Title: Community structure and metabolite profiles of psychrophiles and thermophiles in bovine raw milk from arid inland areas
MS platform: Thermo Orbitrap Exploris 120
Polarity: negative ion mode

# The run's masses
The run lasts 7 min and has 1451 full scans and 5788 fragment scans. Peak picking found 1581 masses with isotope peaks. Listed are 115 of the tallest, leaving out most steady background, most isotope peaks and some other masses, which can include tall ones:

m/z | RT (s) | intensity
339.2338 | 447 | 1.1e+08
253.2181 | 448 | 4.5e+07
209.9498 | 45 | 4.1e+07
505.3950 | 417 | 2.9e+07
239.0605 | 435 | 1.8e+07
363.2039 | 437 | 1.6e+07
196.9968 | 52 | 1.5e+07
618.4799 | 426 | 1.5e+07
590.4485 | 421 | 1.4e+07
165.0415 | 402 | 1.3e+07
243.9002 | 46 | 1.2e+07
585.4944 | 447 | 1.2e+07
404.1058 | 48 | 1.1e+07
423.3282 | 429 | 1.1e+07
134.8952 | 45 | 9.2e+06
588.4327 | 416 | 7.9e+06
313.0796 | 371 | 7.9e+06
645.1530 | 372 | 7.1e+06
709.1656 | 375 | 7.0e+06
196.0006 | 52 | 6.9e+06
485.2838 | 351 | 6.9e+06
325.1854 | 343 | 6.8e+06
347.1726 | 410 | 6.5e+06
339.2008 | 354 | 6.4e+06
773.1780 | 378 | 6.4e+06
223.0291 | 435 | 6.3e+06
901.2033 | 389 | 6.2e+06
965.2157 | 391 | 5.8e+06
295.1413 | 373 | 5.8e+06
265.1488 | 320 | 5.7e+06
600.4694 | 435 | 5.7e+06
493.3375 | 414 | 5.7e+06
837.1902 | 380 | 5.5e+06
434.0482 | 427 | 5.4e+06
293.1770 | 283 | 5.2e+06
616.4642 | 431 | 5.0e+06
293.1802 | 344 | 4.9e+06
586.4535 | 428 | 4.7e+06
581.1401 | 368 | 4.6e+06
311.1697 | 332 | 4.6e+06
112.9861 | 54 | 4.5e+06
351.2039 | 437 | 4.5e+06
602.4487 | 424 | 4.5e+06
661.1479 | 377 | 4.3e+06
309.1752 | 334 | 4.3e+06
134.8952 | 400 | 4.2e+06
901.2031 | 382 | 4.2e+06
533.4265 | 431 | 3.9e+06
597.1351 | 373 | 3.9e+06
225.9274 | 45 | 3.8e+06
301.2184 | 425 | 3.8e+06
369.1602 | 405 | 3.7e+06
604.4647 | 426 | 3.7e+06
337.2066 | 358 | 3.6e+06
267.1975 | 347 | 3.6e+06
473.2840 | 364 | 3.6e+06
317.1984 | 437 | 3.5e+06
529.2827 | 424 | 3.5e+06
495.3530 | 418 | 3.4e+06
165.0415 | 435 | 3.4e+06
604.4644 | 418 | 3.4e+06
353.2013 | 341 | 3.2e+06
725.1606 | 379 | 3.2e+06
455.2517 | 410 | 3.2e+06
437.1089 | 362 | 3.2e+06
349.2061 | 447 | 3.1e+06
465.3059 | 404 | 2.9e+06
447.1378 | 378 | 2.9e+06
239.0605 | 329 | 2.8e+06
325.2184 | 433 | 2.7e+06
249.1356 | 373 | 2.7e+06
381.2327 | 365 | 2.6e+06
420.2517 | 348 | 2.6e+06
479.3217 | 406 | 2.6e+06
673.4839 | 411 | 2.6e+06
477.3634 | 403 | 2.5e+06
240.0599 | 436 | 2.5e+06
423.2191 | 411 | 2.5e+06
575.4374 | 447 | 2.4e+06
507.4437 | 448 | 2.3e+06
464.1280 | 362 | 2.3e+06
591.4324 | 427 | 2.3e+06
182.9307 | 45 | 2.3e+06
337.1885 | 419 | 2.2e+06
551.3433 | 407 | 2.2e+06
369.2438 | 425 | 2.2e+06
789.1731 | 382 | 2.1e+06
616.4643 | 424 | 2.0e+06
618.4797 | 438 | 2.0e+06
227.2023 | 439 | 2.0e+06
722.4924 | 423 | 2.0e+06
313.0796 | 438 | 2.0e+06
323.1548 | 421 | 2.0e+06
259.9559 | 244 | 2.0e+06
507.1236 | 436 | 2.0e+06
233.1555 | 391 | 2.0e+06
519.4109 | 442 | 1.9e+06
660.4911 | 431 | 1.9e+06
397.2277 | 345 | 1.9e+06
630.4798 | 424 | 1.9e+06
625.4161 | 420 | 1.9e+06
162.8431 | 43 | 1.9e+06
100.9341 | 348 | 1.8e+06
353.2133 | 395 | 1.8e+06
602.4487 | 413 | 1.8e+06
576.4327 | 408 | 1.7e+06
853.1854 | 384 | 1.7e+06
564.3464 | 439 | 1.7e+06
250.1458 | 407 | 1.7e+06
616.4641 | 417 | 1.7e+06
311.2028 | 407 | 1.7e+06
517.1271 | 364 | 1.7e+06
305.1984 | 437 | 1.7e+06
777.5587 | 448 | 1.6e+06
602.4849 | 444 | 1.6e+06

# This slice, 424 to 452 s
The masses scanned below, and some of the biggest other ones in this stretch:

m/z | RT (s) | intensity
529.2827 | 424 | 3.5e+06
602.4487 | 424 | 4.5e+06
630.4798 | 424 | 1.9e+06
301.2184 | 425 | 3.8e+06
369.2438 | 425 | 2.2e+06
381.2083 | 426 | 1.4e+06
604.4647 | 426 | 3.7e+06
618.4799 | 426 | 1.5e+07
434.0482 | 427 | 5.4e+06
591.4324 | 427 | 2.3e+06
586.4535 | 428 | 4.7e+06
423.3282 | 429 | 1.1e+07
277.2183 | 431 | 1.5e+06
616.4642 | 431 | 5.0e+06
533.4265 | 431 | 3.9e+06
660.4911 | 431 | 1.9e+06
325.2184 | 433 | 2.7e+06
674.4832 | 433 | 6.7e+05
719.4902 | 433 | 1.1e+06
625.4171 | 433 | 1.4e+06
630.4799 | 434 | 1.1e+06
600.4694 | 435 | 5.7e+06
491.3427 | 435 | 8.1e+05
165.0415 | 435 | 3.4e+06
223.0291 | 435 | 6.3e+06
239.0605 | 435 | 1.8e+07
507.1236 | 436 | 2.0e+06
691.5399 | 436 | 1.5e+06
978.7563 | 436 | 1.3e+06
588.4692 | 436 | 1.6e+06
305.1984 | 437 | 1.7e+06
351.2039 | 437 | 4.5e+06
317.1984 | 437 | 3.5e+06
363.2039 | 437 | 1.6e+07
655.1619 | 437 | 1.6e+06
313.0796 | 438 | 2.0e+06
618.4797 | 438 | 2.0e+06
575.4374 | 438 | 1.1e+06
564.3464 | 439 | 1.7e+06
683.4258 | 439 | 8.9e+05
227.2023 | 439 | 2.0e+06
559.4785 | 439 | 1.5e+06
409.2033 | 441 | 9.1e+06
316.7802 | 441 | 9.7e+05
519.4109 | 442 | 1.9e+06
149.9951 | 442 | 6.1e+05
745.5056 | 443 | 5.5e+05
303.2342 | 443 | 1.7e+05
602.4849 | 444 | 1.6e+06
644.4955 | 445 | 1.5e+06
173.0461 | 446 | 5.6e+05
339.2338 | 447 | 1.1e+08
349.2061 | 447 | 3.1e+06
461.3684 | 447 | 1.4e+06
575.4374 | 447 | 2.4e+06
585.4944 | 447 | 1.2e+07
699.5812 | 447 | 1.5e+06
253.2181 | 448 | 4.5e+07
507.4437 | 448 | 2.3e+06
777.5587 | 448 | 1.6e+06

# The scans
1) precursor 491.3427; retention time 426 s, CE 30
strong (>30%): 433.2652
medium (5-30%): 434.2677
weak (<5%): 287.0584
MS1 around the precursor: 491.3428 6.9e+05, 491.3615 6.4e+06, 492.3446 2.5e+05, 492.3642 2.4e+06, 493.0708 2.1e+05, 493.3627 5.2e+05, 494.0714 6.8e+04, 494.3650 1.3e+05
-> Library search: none. Ranked ion formulas (unconfirmed): C26H51O6S- 0.14. The spectrum may be mixed.

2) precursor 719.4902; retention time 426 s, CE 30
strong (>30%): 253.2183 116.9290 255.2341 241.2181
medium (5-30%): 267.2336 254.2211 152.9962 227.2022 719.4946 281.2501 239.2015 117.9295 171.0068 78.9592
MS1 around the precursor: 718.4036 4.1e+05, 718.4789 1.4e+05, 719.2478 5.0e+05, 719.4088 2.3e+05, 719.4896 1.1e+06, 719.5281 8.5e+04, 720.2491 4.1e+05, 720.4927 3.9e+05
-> Ion formula C38H72O10P-; adduct and structure open. Likely class: Glycerophospholipids.
Peak formulas, by exact mass: m/z 719.4946 C38H72O10P- (precursor); m/z 281.2501 C18H33O2-; m/z 267.2336 C17H31O2-; m/z 255.2341 C16H31O2-; m/z 253.2183 C16H29O2-; m/z 241.2181 C15H29O2-; m/z 239.2015 C15H27O2-; m/z 227.2022 C14H27O2-; m/z 171.0068 C3H8O6P-; m/z 152.9962 C3H6O5P-; m/z 78.9592 O3P-

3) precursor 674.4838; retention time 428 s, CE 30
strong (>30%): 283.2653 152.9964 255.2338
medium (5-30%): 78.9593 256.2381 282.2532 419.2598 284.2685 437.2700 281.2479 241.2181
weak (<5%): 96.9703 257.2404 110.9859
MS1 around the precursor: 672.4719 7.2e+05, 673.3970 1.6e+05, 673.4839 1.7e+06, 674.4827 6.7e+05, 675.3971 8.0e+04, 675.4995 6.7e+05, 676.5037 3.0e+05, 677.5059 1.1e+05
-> Tentatively the lipid PA 34:1 (C37H71O8P, [M-H]-). The selected precursor is its M+1 isotope peak.

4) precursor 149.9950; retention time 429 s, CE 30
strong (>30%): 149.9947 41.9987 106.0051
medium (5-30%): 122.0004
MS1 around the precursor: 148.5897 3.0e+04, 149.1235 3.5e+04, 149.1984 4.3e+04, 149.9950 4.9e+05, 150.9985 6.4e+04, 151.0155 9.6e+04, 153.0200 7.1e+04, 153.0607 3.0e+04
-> C5N3O3-; most likely C5HN3O3 as [M-H]-. No structure assigned.
Peak formulas, by exact mass: m/z 149.9947 C5N3O3- (precursor); m/z 122.0004 C4N3O2-; m/z 106.0051 C4N3O-
Candidates for C5HN3O3 [M-H]-, with the chance of each: 0.16 [1,3]oxazolo[5,4-d]pyrimidine-2,5-dione, O=C1N=CC2=NC(=O)OC2=N1; 0.06 pyrrolo[3,4-d]imidazole-2,4,6-trione, O=c1nc2c(=O)[nH]c(=O)c-2n1; 0.78 not listed

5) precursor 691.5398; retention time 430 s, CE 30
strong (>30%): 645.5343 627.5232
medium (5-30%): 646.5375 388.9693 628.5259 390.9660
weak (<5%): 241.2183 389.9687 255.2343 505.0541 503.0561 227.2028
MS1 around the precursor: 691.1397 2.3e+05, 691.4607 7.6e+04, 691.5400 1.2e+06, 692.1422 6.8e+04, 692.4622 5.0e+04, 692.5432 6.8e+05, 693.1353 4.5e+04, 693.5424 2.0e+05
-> Likely inorganic or metal-containing ion.

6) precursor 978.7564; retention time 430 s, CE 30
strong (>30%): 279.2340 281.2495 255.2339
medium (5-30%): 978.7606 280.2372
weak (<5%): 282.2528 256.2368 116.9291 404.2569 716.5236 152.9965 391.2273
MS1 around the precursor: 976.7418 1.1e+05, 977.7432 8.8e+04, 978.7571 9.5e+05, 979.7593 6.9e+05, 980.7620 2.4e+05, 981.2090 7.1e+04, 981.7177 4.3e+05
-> C57H105NO9P-; most likely C57H106NO9P as [M-H]-. No structure assigned. Likely class: Glycerophospholipids.
Peak formulas, by exact mass: m/z 978.7606 C57H105NO9P- (precursor); m/z 281.2495 C18H33O2-; m/z 279.2340 C18H31O2-; m/z 255.2339 C16H31O2-
Candidates for C57H106NO9P [M-H]-, with the chance of each: 0.19 CCCCCC=CCC=CCCCCCCCC(=O)OC(COC(=O)CCCCCCCCCCCCCCC)COP(=O)(O)OCCNC(=O)CCCCCCCCCC=CCCCCCC; 0.81 not listed

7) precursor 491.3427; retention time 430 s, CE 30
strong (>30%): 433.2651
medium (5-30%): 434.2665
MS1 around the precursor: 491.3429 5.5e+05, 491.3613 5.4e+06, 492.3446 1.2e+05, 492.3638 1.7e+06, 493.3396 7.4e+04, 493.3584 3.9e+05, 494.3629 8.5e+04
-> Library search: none. Ranked ion formulas (unconfirmed): C26H51O6S- 0.20. The spectrum may be mixed.

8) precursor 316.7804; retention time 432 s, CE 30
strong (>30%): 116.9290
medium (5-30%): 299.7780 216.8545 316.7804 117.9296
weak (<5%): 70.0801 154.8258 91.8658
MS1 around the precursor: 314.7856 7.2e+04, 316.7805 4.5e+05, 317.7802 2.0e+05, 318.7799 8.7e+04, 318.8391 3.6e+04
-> Likely inorganic or metal-containing ion.

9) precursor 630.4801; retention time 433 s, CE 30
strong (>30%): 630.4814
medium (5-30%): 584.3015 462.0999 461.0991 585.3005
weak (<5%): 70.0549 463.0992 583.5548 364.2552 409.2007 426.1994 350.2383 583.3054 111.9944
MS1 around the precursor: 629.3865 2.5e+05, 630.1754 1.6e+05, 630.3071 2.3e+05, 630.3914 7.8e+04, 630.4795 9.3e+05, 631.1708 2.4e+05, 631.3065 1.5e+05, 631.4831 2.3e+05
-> Ion formula probably C35H68NO6S-.

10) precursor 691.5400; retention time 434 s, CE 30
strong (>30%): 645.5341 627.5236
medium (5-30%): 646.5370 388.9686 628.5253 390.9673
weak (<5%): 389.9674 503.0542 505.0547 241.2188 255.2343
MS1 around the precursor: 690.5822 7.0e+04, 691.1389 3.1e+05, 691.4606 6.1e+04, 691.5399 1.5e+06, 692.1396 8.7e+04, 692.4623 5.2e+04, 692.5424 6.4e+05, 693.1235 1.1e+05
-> Likely inorganic or metal-containing ion.

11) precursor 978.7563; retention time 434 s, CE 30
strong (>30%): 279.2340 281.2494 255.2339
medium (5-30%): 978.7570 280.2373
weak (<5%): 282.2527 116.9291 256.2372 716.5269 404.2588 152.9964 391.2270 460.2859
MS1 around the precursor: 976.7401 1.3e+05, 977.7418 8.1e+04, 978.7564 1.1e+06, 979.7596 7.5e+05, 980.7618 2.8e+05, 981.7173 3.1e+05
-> C57H105NO9P-; most likely C57H106NO9P as [M-H]-. No structure assigned. Likely class: Glycerophospholipids.
Peak formulas, by exact mass: m/z 978.7570 C57H105NO9P- (precursor); m/z 281.2494 C18H33O2-; m/z 279.2340 C18H31O2-; m/z 255.2339 C16H31O2-
Candidates for C57H106NO9P [M-H]-, with the chance of each: 0.19 CCCCCC=CCC=CCCCCCCCC(=O)OC(COC(=O)CCCCCCCCCCCCCCC)COP(=O)(O)OCCNC(=O)CCCCCCCCCC=CCCCCCC; 0.81 not listed

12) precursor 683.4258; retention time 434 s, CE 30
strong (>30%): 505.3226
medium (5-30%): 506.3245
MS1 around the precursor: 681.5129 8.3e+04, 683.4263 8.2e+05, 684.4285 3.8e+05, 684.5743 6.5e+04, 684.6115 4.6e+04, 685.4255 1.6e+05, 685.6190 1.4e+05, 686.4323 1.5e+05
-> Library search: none. Ranked ion formulas (unconfirmed): C34H59N4O10- 0.12.

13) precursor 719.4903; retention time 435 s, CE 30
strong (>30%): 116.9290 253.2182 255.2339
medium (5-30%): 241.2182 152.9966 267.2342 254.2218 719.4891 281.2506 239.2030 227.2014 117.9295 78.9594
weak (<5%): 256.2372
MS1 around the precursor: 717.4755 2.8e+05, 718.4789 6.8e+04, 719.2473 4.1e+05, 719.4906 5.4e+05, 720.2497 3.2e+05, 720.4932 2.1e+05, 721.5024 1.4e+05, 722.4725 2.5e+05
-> Ion formula C38H72O10P-; adduct and structure open. Likely class: Glycerophospholipids. The spectrum may be mixed.
Peak formulas, by exact mass: m/z 719.4891 C38H72O10P- (precursor); m/z 281.2506 C18H33O2-; m/z 267.2342 C17H31O2-; m/z 255.2339 C16H31O2-; m/z 253.2182 C16H29O2-; m/z 241.2182 C15H29O2-; m/z 239.2030 C15H27O2-; m/z 227.2014 C14H27O2-; m/z 152.9966 C3H6O5P-; m/z 78.9594 O3P-

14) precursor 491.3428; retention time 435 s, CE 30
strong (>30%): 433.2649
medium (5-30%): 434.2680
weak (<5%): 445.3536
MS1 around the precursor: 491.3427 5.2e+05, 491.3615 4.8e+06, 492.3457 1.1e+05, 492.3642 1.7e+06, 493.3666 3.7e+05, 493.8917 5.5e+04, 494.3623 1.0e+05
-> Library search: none. Ranked ion formulas (unconfirmed): C26H51O6S- 0.31. The spectrum may be mixed.

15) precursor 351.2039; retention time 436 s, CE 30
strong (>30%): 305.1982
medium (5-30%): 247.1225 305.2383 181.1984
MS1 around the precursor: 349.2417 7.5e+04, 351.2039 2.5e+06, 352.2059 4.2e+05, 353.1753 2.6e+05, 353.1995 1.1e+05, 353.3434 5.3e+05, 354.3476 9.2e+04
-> Ion formula C16H31O8-; adduct and structure open. A better scan would help confirm this.
Peak formulas, by exact mass: m/z 305.1982 C15H29O6-

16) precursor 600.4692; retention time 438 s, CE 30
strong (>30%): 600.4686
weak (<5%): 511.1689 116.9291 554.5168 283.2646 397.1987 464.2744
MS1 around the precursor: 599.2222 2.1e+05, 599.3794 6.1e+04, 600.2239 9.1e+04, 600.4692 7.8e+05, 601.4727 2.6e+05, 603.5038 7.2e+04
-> Ion formula probably C34H66NO5S-. A better scan would help confirm this.

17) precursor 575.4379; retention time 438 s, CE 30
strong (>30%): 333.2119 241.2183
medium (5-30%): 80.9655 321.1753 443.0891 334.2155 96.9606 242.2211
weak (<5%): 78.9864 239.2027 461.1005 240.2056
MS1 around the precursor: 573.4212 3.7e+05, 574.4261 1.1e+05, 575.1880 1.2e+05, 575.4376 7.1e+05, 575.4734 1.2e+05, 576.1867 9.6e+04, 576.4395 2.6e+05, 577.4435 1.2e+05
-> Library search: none. Ranked ion formulas (unconfirmed): C32H63O6S- 0.11.

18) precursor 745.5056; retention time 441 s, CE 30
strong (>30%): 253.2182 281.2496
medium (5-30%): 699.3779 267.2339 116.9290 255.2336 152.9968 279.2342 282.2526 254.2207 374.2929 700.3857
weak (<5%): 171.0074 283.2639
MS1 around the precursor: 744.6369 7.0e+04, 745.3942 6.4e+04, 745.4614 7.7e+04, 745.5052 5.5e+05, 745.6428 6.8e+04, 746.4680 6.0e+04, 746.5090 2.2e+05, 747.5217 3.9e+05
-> PG 16:1_18:1, C40H75O10P, [M-H]-; phosphatidylglycerol (or its isomer BMP) by its class-specific fragments.
Peak formulas, by exact mass: m/z 283.2639 C18H35O2-; m/z 281.2496 C18H33O2-; m/z 279.2342 C18H31O2-; m/z 267.2339 C17H31O2-; m/z 255.2336 C16H31O2-; m/z 253.2182 C16H29O2-; m/z 171.0074 C3H8O6P-; m/z 152.9968 C3H6O5P-

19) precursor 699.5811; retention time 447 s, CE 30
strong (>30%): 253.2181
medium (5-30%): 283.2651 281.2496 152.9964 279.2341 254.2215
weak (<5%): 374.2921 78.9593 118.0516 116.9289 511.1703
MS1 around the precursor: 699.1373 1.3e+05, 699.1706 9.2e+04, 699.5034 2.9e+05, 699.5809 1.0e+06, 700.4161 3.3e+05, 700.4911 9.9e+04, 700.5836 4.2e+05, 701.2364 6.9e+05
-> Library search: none. Ranked ion formulas (unconfirmed): C40H80N2O5P- 0.20.

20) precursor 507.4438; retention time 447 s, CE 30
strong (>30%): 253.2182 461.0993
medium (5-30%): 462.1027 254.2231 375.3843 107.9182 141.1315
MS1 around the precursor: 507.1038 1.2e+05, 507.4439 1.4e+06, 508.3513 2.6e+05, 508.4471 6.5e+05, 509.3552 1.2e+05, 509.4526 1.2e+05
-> Ion formula C32H59O4-; adduct and structure open. Likely class: Fatty Acyls.
Peak formulas, by exact mass: m/z 253.2182 C16H29O2-

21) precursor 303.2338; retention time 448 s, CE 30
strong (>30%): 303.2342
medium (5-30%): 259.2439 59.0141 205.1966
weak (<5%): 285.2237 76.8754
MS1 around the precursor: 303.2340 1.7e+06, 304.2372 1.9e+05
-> Ion formula C20H31O2-; adduct and structure open. Likely class: Fatty Acyls.
Peak formulas, by exact mass: m/z 303.2342 C20H31O2- (precursor); m/z 285.2237 C20H29O-; m/z 259.2439 C19H31-; m/z 205.1966 C15H25-; m/z 59.0141 C2H3O2-

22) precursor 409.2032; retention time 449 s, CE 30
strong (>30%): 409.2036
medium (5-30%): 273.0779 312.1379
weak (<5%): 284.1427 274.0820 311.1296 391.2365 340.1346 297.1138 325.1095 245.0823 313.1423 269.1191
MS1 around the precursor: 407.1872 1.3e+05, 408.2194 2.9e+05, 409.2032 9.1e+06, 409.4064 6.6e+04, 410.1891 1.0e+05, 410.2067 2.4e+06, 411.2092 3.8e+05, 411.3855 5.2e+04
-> C25H29O5-; most likely C25H30O5 as [M-H]-. No structure assigned.
Peak formulas, by exact mass: m/z 409.2036 C25H29O5- (precursor); m/z 312.1379 C19H20O4-•; m/z 311.1296 C19H19O4-; m/z 284.1427 C18H20O3-•; m/z 273.0779 C15H13O5-
Candidates for C25H30O5 [M-H]-, with the chance of each: 0.15 CC(C)=CCC1C(C)=CCC2(C)C(=O)c3c(c(C=O)c(O)c(O)c3C(C)C)C(=O)C12; 0.09 Heliocide H4, CC(C)=CCC1C(C)=CCC2C(=O)c3c(C=O)c(O)c(O)c(C(C)C)c3C(=O)C21C; 0.09 CC(C)=CCCC1=CCC2(C)C(=O)c3c(c(C=O)c(O)c(O)c3C(C)C)C(=O)C2C1; 0.09 CC(C)=CCCC1=CCC2C(=O)c3c(C=O)c(O)c(O)c(C(C)C)c3C(=O)C2(C)C1; 0.58 not listed

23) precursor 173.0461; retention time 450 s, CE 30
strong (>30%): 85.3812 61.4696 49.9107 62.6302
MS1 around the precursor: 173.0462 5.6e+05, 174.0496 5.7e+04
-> Ion formula C7H9O5-; adduct and structure open. A better scan would help confirm this. Much of the strong signal is not assigned to this ion.

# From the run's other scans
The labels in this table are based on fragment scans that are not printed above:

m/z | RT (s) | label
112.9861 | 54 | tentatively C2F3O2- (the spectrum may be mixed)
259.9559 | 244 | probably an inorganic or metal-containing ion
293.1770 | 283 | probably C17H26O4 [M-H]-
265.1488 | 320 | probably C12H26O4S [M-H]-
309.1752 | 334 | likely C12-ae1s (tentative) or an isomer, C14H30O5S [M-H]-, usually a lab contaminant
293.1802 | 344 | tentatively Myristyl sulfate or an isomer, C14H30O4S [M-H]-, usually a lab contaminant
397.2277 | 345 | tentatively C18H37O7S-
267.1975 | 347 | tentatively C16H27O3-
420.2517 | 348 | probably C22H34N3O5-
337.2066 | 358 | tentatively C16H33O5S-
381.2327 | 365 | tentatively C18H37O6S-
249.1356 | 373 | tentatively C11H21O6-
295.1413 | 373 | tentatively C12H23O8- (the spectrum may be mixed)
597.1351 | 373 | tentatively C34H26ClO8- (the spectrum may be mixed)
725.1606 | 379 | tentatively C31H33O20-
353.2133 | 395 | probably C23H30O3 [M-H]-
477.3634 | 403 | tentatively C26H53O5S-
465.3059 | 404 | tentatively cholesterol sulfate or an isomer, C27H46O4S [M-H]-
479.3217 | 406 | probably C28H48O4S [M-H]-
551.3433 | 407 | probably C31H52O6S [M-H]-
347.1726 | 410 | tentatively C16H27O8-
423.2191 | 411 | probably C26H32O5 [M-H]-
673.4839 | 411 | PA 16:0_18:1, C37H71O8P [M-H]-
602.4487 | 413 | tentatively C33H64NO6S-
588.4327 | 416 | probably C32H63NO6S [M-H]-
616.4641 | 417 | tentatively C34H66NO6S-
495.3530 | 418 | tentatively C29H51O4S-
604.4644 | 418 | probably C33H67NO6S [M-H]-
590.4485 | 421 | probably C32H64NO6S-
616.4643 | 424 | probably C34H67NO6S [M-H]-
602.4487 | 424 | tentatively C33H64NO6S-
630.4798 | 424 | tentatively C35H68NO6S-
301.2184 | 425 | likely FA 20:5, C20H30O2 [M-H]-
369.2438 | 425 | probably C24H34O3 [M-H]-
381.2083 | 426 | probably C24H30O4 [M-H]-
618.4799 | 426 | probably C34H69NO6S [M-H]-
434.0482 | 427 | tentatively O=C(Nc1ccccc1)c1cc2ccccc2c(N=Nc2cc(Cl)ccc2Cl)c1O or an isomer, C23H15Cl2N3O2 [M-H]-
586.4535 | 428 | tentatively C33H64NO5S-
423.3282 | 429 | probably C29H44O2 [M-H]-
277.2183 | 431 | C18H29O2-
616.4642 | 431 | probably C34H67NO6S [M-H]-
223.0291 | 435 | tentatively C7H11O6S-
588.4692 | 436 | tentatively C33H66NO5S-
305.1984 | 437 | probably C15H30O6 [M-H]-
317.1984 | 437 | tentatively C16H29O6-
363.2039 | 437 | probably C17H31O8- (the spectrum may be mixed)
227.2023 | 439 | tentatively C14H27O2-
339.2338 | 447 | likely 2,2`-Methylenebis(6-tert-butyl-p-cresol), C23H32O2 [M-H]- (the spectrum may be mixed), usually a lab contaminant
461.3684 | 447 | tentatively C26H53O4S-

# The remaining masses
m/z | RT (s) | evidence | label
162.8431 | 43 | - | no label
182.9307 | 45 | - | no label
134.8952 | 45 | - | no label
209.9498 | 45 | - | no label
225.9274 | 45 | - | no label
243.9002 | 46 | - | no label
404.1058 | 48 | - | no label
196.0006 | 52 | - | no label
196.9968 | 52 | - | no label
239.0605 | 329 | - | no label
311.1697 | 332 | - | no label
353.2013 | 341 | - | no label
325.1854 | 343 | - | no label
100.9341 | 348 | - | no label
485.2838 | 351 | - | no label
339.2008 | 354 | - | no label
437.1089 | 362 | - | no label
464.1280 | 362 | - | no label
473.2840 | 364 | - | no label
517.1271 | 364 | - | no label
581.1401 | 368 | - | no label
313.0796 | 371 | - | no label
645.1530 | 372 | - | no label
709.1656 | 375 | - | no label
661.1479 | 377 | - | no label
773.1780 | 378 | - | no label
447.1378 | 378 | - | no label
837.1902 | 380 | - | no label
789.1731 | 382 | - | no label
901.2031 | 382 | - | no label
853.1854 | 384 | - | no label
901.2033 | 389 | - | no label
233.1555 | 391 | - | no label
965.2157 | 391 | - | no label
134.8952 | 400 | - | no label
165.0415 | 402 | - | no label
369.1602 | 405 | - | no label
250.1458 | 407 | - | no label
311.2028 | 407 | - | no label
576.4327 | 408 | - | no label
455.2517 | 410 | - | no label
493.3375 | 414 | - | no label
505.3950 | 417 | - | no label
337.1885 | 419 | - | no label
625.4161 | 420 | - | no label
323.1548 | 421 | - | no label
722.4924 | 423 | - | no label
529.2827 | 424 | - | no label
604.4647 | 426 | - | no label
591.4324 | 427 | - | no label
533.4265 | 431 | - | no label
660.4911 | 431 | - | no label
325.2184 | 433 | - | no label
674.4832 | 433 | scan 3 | perhaps an isotope peak of C37H70O8P-
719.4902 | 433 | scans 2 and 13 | C38H72O10P-
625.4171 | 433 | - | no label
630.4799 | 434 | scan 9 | tentatively C35H68NO6S-
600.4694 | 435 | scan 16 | tentatively C34H66NO5S-
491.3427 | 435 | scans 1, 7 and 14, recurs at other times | no label (perhaps background, or a peak's tail)
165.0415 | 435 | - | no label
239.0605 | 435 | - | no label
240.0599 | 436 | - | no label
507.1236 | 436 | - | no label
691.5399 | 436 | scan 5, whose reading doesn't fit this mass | no label
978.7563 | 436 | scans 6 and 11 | probably C57H106NO9P [M-H]-
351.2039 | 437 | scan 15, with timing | probably [M+HCOO]- of the molecule that gives 305.1984 (C15H30O6)
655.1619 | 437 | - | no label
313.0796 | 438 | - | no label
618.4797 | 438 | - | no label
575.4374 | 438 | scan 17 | no label
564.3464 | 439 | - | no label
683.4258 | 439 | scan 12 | no label
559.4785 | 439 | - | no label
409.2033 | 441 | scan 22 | probably C25H30O5 [M-H]-
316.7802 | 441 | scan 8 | probably an inorganic or metal-containing ion
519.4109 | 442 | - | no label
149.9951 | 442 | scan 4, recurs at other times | probably C5HN3O3 [M-H]- (perhaps background, or a peak's tail)
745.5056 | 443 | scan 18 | PG 16:1_18:1 or its isomer BMP, C40H75O10P [M-H]-
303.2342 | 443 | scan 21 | C20H31O2-
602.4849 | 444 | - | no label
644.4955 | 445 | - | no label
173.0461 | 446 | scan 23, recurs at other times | probably C7H9O5- (the spectrum may be mixed) (perhaps background, or a peak's tail)
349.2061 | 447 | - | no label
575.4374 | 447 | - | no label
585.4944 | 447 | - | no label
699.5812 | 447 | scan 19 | no label
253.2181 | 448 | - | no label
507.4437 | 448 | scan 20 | C32H59O4-
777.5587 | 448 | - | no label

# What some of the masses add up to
- At 437 s, 2 masses probably come from one molecule, C15H30O6: 305.1984 [M-H]- and 351.2039 [M+HCOO]-.